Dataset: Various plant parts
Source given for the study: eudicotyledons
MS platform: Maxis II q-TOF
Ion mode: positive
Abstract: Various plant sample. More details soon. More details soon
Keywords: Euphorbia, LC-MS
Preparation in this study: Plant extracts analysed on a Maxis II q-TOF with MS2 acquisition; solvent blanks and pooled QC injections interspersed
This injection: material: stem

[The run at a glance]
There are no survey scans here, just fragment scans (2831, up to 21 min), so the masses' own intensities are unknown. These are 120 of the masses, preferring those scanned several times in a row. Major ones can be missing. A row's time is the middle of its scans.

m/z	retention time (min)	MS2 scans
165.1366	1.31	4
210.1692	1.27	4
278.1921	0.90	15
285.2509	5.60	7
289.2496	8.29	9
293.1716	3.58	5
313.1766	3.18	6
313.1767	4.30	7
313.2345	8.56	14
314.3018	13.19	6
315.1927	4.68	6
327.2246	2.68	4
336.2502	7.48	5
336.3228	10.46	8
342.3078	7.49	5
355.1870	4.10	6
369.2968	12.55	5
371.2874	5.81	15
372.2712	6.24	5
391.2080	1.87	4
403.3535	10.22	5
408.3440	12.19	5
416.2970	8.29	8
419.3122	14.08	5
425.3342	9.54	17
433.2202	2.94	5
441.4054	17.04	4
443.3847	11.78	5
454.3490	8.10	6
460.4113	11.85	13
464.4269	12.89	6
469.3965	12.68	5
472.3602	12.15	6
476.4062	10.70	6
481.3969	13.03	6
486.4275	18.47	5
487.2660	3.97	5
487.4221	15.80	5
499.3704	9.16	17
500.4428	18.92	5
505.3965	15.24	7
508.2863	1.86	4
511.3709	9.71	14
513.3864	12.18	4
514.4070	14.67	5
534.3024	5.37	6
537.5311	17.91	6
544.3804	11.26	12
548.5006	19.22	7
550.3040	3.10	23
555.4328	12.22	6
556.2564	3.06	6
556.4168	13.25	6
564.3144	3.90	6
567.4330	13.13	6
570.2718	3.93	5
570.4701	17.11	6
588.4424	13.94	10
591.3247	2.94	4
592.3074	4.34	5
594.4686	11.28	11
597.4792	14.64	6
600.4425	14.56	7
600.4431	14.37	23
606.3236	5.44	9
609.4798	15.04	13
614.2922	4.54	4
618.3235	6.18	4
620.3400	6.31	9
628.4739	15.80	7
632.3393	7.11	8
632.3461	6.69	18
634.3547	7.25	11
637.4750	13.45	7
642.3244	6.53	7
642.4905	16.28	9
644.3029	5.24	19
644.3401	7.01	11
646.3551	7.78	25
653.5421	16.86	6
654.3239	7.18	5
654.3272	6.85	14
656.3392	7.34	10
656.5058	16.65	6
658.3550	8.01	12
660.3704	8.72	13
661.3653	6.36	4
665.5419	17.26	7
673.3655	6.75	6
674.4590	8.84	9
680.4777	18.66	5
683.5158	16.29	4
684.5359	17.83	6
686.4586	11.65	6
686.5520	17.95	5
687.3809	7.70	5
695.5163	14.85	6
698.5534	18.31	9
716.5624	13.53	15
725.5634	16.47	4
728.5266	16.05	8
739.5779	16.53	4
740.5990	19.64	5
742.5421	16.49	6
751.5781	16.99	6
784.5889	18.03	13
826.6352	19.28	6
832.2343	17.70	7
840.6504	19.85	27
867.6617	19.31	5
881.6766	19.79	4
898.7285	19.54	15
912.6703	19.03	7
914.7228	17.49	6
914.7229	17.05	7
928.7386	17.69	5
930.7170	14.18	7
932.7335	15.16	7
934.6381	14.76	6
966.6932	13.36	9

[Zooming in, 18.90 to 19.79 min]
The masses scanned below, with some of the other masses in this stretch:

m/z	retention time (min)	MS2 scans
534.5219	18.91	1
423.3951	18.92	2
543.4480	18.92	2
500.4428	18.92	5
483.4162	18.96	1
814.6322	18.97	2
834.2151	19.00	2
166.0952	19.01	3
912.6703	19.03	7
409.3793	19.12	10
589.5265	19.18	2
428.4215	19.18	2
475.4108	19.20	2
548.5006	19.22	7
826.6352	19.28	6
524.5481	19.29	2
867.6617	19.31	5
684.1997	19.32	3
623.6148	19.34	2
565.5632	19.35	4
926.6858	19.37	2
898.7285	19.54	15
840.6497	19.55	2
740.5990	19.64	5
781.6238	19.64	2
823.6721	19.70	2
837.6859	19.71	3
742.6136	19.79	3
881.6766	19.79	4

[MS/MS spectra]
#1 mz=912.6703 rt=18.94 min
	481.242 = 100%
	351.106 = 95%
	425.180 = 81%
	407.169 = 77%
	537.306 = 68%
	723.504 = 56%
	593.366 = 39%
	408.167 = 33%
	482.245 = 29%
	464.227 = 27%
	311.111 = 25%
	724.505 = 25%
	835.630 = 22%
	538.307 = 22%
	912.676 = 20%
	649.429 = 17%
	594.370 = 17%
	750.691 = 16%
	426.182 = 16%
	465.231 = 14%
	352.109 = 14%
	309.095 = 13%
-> Tentative composition C49H95NNaO12+. This ion alone may not settle the call. (p = 0.58).
Peak formulas, by exact mass: m/z 723.504 C39H72NaO10+; m/z 912.676 C49H95NNaO12+ precursor

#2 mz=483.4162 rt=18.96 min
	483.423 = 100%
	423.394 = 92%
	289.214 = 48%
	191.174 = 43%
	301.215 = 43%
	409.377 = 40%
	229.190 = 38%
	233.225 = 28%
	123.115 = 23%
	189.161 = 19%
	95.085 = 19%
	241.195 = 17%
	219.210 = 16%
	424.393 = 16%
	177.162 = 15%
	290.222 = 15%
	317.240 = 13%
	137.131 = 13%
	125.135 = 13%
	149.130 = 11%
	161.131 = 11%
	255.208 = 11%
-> Likely formula C33H54O2 ([M+H]+, ion C33H55O2+). (p = 0.85). Class: Prenol lipids. This scan alone may not settle the call.
Peak formulas, by exact mass: m/z 95.085 C7H11+; m/z 123.115 C9H15+; m/z 137.131 C10H17+; m/z 161.131 C12H17+; m/z 177.162 C13H21+; m/z 219.210 C16H27+; m/z 233.225 C17H29+; m/z 241.195 C18H25+; m/z 255.208 C19H27+; m/z 289.214 C19H29O2+; m/z 301.215 C20H29O2+; m/z 423.394 C31H51+; m/z 483.423 C33H55O2+ precursor

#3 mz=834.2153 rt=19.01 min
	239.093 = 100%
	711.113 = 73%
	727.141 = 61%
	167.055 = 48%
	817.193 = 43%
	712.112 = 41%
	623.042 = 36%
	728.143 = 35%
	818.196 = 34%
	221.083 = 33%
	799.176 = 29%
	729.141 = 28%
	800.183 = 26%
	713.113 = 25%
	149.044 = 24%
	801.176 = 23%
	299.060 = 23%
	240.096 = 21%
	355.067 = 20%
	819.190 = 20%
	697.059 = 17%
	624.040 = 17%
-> Mass differences fit NH3 to 817.193, H2O + NH3 to 799.176. No confident formula. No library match.

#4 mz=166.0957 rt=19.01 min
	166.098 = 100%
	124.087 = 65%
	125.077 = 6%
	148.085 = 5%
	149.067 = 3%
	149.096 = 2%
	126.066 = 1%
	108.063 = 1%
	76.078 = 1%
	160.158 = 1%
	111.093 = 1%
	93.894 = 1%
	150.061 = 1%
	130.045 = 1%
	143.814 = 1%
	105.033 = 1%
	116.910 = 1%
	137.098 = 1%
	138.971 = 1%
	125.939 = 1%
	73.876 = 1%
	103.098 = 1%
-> Likely formula C8H11N3O ([M+H]+, ion C8H12N3O+). This scan alone may not settle the call. (p = 0.75).
Candidates for C8H11N3O [M+H]+, with the chance of each: N-(2,5-dimethylpyrimidin-4-yl)acetamide, CC(=O)Nc1nc(C)ncc1C (in silico): 0.07; CC(=O)Nc1cnc(C)nc1C (in silico): 0.03; CC(=O)Nc1nc(C)cnc1C (in silico): 0.03; other: 0.87
Peak formulas, by exact mass: m/z 124.087 C6H10N3+; m/z 148.085 C8H10N3+; m/z 166.098 C8H12N3O+ precursor

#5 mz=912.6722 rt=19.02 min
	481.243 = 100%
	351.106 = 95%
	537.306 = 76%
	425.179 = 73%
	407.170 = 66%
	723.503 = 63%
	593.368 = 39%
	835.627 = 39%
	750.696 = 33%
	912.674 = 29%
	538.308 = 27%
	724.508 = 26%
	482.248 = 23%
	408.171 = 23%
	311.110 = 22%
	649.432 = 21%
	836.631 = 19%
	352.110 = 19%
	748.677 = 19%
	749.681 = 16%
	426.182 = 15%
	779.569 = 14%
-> Tentative composition C49H95NNaO12+. This ion alone may not settle the call. (p = 0.65).
Peak formulas, by exact mass: m/z 723.503 C39H72NaO10+; m/z 912.674 C49H95NNaO12+ precursor

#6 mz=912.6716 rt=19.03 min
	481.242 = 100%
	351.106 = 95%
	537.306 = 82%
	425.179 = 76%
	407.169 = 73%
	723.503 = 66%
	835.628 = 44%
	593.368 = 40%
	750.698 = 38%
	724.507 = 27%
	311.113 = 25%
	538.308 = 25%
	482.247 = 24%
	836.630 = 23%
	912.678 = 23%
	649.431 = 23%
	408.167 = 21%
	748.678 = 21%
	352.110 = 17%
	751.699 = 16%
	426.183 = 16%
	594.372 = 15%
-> Tentative composition C49H95NNaO12+. This ion alone may not settle the call. (p = 0.61).
Peak formulas, by exact mass: m/z 723.503 C39H72NaO10+; m/z 912.678 C49H95NNaO12+ precursor

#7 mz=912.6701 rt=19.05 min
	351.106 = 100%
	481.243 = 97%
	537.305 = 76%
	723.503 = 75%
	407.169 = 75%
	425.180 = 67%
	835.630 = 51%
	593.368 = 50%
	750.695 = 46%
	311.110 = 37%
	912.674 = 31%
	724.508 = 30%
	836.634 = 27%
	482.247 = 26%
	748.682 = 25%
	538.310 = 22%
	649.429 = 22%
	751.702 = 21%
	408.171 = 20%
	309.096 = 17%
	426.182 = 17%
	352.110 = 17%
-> Tentative composition C49H95NNaO12+. This ion alone may not settle the call. (p = 0.71).
Peak formulas, by exact mass: m/z 723.503 C39H72NaO10+; m/z 912.674 C49H95NNaO12+ precursor

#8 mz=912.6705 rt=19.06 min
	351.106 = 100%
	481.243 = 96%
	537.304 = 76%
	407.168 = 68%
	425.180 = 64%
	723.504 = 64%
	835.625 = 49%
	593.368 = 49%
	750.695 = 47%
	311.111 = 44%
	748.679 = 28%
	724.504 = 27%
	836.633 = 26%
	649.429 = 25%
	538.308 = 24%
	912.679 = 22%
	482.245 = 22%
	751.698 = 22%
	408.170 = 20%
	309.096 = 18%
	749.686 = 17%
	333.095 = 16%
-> Tentative composition C49H95NNaO12+. This ion alone may not settle the call. (p = 0.72).
Peak formulas, by exact mass: m/z 723.504 C39H72NaO10+; m/z 912.679 C49H95NNaO12+ precursor

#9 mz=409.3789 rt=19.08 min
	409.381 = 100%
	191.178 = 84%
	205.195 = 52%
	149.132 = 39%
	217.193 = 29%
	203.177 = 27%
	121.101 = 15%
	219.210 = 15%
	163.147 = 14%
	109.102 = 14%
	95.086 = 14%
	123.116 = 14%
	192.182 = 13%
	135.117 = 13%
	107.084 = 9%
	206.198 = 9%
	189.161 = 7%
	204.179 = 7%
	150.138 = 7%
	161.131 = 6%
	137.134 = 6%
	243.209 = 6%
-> Tentative composition C30H49+. This scan alone may not settle the call. (p = 0.84).
Peak formulas, by exact mass: m/z 95.086 C7H11+; m/z 107.084 C8H11+; m/z 109.102 C8H13+; m/z 121.101 C9H13+; m/z 123.116 C9H15+; m/z 135.117 C10H15+; m/z 149.132 C11H17+; m/z 161.131 C12H17+; m/z 163.147 C12H19+; m/z 189.161 C14H21+; m/z 191.178 C14H23+; m/z 203.177 C15H23+; m/z 205.195 C15H25+; m/z 217.193 C16H25+; m/z 219.210 C16H27+; m/z 243.209 C18H27+; m/z 409.381 C30H49+ precursor

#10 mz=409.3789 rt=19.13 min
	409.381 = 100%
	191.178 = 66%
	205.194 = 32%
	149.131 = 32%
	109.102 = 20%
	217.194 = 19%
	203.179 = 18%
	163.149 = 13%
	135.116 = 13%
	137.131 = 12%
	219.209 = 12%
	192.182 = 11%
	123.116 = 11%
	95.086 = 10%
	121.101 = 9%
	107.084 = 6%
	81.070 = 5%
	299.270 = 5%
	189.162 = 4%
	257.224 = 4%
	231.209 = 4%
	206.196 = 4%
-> Tentative composition C30H49+. This scan alone may not settle the call. (p = 0.77).
Peak formulas, by exact mass: m/z 81.070 C6H9+; m/z 95.086 C7H11+; m/z 107.084 C8H11+; m/z 109.102 C8H13+; m/z 121.101 C9H13+; m/z 123.116 C9H15+; m/z 135.116 C10H15+; m/z 137.131 C10H17+; m/z 149.131 C11H17+; m/z 163.149 C12H19+; m/z 189.162 C14H21+; m/z 191.178 C14H23+; m/z 203.179 C15H23+; m/z 205.194 C15H25+; m/z 217.194 C16H25+; m/z 219.209 C16H27+; m/z 231.209 C17H27+; m/z 257.224 C19H29+; m/z 299.270 C22H35+; m/z 409.381 C30H49+ precursor

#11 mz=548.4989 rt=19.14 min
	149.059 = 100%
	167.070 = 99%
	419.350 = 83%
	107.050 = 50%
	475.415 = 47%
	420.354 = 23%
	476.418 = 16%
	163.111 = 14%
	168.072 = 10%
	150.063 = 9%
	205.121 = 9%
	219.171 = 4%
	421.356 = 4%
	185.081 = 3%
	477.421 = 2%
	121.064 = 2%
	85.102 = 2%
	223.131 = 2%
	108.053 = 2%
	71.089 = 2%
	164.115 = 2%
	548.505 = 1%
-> Likely Irganox 1076, CCCCCCCCCCCCCCCCCCOC(=O)CCc1cc(C(C)(C)C)c(O)c(C(C)(C)C)c1 or a close isomer (C35H62O3, [M+NH4]+). (p = 0.72). Class: Fatty Acyls.
Peak formulas, by exact mass: m/z 107.050 C7H7O+; m/z 149.059 C9H9O2+; m/z 163.111 C11H15O+; m/z 167.070 C9H11O3+; m/z 205.121 C13H17O2+; m/z 419.350 C27H47O3+; m/z 475.415 C31H55O3+; m/z 548.505 C35H66NO3+ precursor

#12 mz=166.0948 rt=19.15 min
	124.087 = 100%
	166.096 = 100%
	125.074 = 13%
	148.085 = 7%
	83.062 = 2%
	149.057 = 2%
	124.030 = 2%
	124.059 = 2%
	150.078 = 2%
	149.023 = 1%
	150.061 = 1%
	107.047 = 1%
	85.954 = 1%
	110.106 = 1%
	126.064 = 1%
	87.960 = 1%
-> Ranked ion formulas (unconfirmed): C6H13N3NaO+ 0.10. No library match.

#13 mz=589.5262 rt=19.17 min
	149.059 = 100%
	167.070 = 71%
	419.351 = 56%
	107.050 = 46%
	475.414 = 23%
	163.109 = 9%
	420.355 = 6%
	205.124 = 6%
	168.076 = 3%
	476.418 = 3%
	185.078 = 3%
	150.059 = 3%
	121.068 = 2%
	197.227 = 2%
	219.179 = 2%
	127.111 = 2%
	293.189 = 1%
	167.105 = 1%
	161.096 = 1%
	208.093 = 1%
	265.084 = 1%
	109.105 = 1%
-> Tentative composition C37H69N2O3+. This ion alone may not settle the call. (p = 0.79).
Peak formulas, by exact mass: m/z 107.050 C7H7O+; m/z 149.059 C9H9O2+; m/z 163.109 C6H15N2O3+; m/z 167.070 C9H11O3+; m/z 205.124 C13H17O2+; m/z 419.351 C27H47O3+; m/z 475.414 C31H55O3+

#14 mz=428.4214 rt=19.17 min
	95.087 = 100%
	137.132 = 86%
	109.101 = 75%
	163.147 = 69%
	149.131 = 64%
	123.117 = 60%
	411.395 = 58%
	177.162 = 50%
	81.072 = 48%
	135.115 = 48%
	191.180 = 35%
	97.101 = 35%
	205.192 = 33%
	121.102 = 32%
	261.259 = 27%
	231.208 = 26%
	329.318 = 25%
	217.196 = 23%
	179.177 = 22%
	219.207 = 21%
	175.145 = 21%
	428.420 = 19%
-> Composition C30H54N+; not identified further. (p = 0.99).
Peak formulas, by exact mass: m/z 95.087 C7H11+; m/z 97.101 C7H13+; m/z 109.101 C8H13+; m/z 121.102 C9H13+; m/z 123.117 C9H15+; m/z 135.115 C10H15+; m/z 137.132 C10H17+; m/z 149.131 C11H17+; m/z 163.147 C12H19+; m/z 177.162 C13H21+; m/z 191.180 C14H23+; m/z 217.196 C16H25+; m/z 231.208 C17H27+; m/z 261.259 C19H33+; m/z 329.318 C24H41+; m/z 411.395 C30H51+; m/z 428.420 C30H54N+ precursor

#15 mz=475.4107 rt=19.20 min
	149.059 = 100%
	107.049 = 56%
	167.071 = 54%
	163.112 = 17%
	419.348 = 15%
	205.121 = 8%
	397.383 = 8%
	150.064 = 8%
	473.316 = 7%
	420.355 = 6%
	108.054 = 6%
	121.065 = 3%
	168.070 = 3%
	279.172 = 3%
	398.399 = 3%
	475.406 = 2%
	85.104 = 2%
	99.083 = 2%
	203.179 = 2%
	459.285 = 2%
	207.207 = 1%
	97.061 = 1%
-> Likely formula C31H54O3 ([M+H]+, ion C31H55O3+). (p = 0.96). Class: Fatty Acyls.
Candidates for C31H54O3 [M+H]+, with the chance of each: octadecyl 3-(3-tert-butyl-4-hydroxyphenyl)propanoate, CCCCCCCCCCCCCCCCCCOC(=O)CCc1ccc(O)c(C(C)(C)C)c1: 0.60; tetradecyl 3-(3,5-ditert-butyl-4-hydroxyphenyl)propanoate, CCCCCCCCCCCCCCOC(=O)CCc1cc(C(C)(C)C)c(O)c(C(C)(C)C)c1: 0.04; other: 0.36
Peak formulas, by exact mass: m/z 107.049 C7H7O+; m/z 149.059 C9H9O2+; m/z 163.112 C11H15O+; m/z 167.071 C9H11O3+; m/z 205.121 C13H17O2+; m/z 397.383 C29H49+; m/z 419.348 C27H47O3+

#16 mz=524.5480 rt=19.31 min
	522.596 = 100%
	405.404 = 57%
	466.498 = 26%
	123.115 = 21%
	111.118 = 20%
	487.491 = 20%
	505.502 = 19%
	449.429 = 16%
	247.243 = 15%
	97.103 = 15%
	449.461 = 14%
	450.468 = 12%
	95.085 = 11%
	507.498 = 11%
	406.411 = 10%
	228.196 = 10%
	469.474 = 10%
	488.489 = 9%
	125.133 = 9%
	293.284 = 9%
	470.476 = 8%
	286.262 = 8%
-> Fragments with one fitting formula: 125.133 C9H17+, 111.118 C8H15+. No confident formula. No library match.

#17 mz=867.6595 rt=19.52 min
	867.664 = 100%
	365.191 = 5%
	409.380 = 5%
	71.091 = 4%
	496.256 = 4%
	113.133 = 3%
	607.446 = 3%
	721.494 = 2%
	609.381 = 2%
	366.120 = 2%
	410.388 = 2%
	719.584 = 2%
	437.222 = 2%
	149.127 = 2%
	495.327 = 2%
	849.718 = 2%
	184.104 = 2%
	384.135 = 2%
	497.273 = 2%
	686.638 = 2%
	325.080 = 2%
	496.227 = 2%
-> Fragments with one fitting formula: 113.133 C8H17+. No confident formula. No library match.

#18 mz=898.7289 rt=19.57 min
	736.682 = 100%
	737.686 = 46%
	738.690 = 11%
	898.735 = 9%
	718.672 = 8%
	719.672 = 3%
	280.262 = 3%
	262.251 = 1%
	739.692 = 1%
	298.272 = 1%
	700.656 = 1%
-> A weak lead: HexCer 46:2;O4, C52H99NO10, [M+H]+. (p = 0.50).
Peak formulas, by exact mass: m/z 718.672 C46H88NO4+; m/z 736.682 C46H90NO5+; m/z 898.735 C52H100NO10+ precursor

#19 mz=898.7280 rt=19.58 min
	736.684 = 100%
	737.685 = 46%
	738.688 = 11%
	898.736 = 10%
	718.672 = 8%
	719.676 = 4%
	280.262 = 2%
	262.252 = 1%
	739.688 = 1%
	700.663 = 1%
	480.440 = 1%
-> A weak lead: HexCer 46:2;O4, C52H99NO10, [M+H]+. (p = 0.50).
Peak formulas, by exact mass: m/z 718.672 C46H88NO4+; m/z 736.684 C46H90NO5+; m/z 898.736 C52H100NO10+ precursor

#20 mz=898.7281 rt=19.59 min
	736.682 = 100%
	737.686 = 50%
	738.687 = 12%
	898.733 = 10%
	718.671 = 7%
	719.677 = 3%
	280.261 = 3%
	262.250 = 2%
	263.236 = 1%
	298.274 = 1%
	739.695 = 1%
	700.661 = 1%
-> A weak lead: HexCer 46:2;O4, C52H99NO10, [M+H]+. (p = 0.50).
Peak formulas, by exact mass: m/z 718.671 C46H88NO4+; m/z 736.682 C46H90NO5+; m/z 898.733 C52H100NO10+ precursor

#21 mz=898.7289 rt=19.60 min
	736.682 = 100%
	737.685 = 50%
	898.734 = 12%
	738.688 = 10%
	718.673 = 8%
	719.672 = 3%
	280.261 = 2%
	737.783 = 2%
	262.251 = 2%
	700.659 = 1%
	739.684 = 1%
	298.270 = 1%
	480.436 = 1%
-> A weak lead: HexCer 46:2;O4, C52H99NO10, [M+H]+. (p = 0.50).
Peak formulas, by exact mass: m/z 718.673 C46H88NO4+; m/z 736.682 C46H90NO5+; m/z 898.734 C52H100NO10+ precursor

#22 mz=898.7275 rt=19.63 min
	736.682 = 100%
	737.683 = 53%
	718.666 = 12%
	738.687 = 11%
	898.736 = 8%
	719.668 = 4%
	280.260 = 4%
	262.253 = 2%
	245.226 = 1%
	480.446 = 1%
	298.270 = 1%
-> A weak lead: HexCer 46:2;O4, C52H99NO10, [M+H]+. (p = 0.50).
Peak formulas, by exact mass: m/z 718.666 C46H88NO4+; m/z 736.682 C46H90NO5+; m/z 737.683 C50H89O3+; m/z 898.736 C52H100NO10+ precursor

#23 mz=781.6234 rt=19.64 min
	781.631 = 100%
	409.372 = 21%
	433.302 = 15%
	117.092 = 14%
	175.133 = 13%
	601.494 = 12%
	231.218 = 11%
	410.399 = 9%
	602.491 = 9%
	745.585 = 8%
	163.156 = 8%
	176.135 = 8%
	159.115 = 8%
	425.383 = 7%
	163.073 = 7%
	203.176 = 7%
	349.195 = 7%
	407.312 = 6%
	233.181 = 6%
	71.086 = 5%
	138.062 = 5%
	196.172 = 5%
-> Fragments with one fitting formula: 163.156 C6H19N4O+, 71.086 C5H11+. No confident formula. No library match.

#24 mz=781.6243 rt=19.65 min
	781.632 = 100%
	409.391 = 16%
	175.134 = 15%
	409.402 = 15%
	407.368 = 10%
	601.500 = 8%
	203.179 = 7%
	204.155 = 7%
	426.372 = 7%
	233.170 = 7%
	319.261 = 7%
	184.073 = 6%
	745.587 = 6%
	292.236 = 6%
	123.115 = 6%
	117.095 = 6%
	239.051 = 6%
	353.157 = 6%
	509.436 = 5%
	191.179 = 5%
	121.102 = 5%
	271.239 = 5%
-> Fragments with one fitting formula: 121.102 C9H13+. No confident formula. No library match.

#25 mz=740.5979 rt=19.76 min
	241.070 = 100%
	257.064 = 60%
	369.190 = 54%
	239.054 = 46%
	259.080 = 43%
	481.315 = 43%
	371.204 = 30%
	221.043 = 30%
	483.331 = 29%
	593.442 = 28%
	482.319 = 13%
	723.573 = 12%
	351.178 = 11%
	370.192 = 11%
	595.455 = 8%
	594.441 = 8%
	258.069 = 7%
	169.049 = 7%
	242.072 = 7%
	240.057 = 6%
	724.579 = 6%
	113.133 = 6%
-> Mass differences fit NH3 to 723.573. Fragments with one fitting formula: 113.133 C8H17+. No confident formula. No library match.

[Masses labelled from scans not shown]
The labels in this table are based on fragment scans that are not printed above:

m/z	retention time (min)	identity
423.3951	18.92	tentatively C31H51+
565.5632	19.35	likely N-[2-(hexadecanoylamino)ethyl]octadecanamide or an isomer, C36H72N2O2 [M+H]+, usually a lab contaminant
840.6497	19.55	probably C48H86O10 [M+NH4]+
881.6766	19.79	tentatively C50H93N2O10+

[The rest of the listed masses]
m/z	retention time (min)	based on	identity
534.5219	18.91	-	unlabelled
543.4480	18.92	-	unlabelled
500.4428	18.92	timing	probably [M+NH4]+ of the molecule that gives 483.4162 (C33H54O2)
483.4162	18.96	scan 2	probably C33H54O2 [M+H]+
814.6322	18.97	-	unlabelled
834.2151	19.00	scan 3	unlabelled
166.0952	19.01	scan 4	probably C8H11N3O [M+H]+
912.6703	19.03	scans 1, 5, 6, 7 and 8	tentatively C49H95NNaO12+
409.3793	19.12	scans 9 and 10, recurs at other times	tentatively C30H49+ (perhaps background, or a peak's tail)
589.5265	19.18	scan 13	tentatively C37H69N2O3+
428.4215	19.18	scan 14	C30H54N+
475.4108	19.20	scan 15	probably C31H54O3 [M+H]+
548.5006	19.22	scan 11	likely Irganox 1076 or an isomer, C35H62O3 [M+NH4]+, usually a lab contaminant
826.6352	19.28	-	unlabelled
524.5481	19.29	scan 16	unlabelled
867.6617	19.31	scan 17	unlabelled
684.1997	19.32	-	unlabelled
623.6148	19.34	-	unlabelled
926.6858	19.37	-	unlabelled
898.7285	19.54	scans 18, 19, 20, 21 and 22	tentatively HexCer 46:2;O4, C52H99NO10 [M+H]+
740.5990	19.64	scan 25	unlabelled
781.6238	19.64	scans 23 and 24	unlabelled
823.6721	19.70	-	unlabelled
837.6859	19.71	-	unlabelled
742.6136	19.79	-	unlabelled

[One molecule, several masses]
- At 18.96 min, 2 masses probably come from one molecule, C33H54O2: 483.4162 [M+H]+ and 500.4428 [M+NH4]+.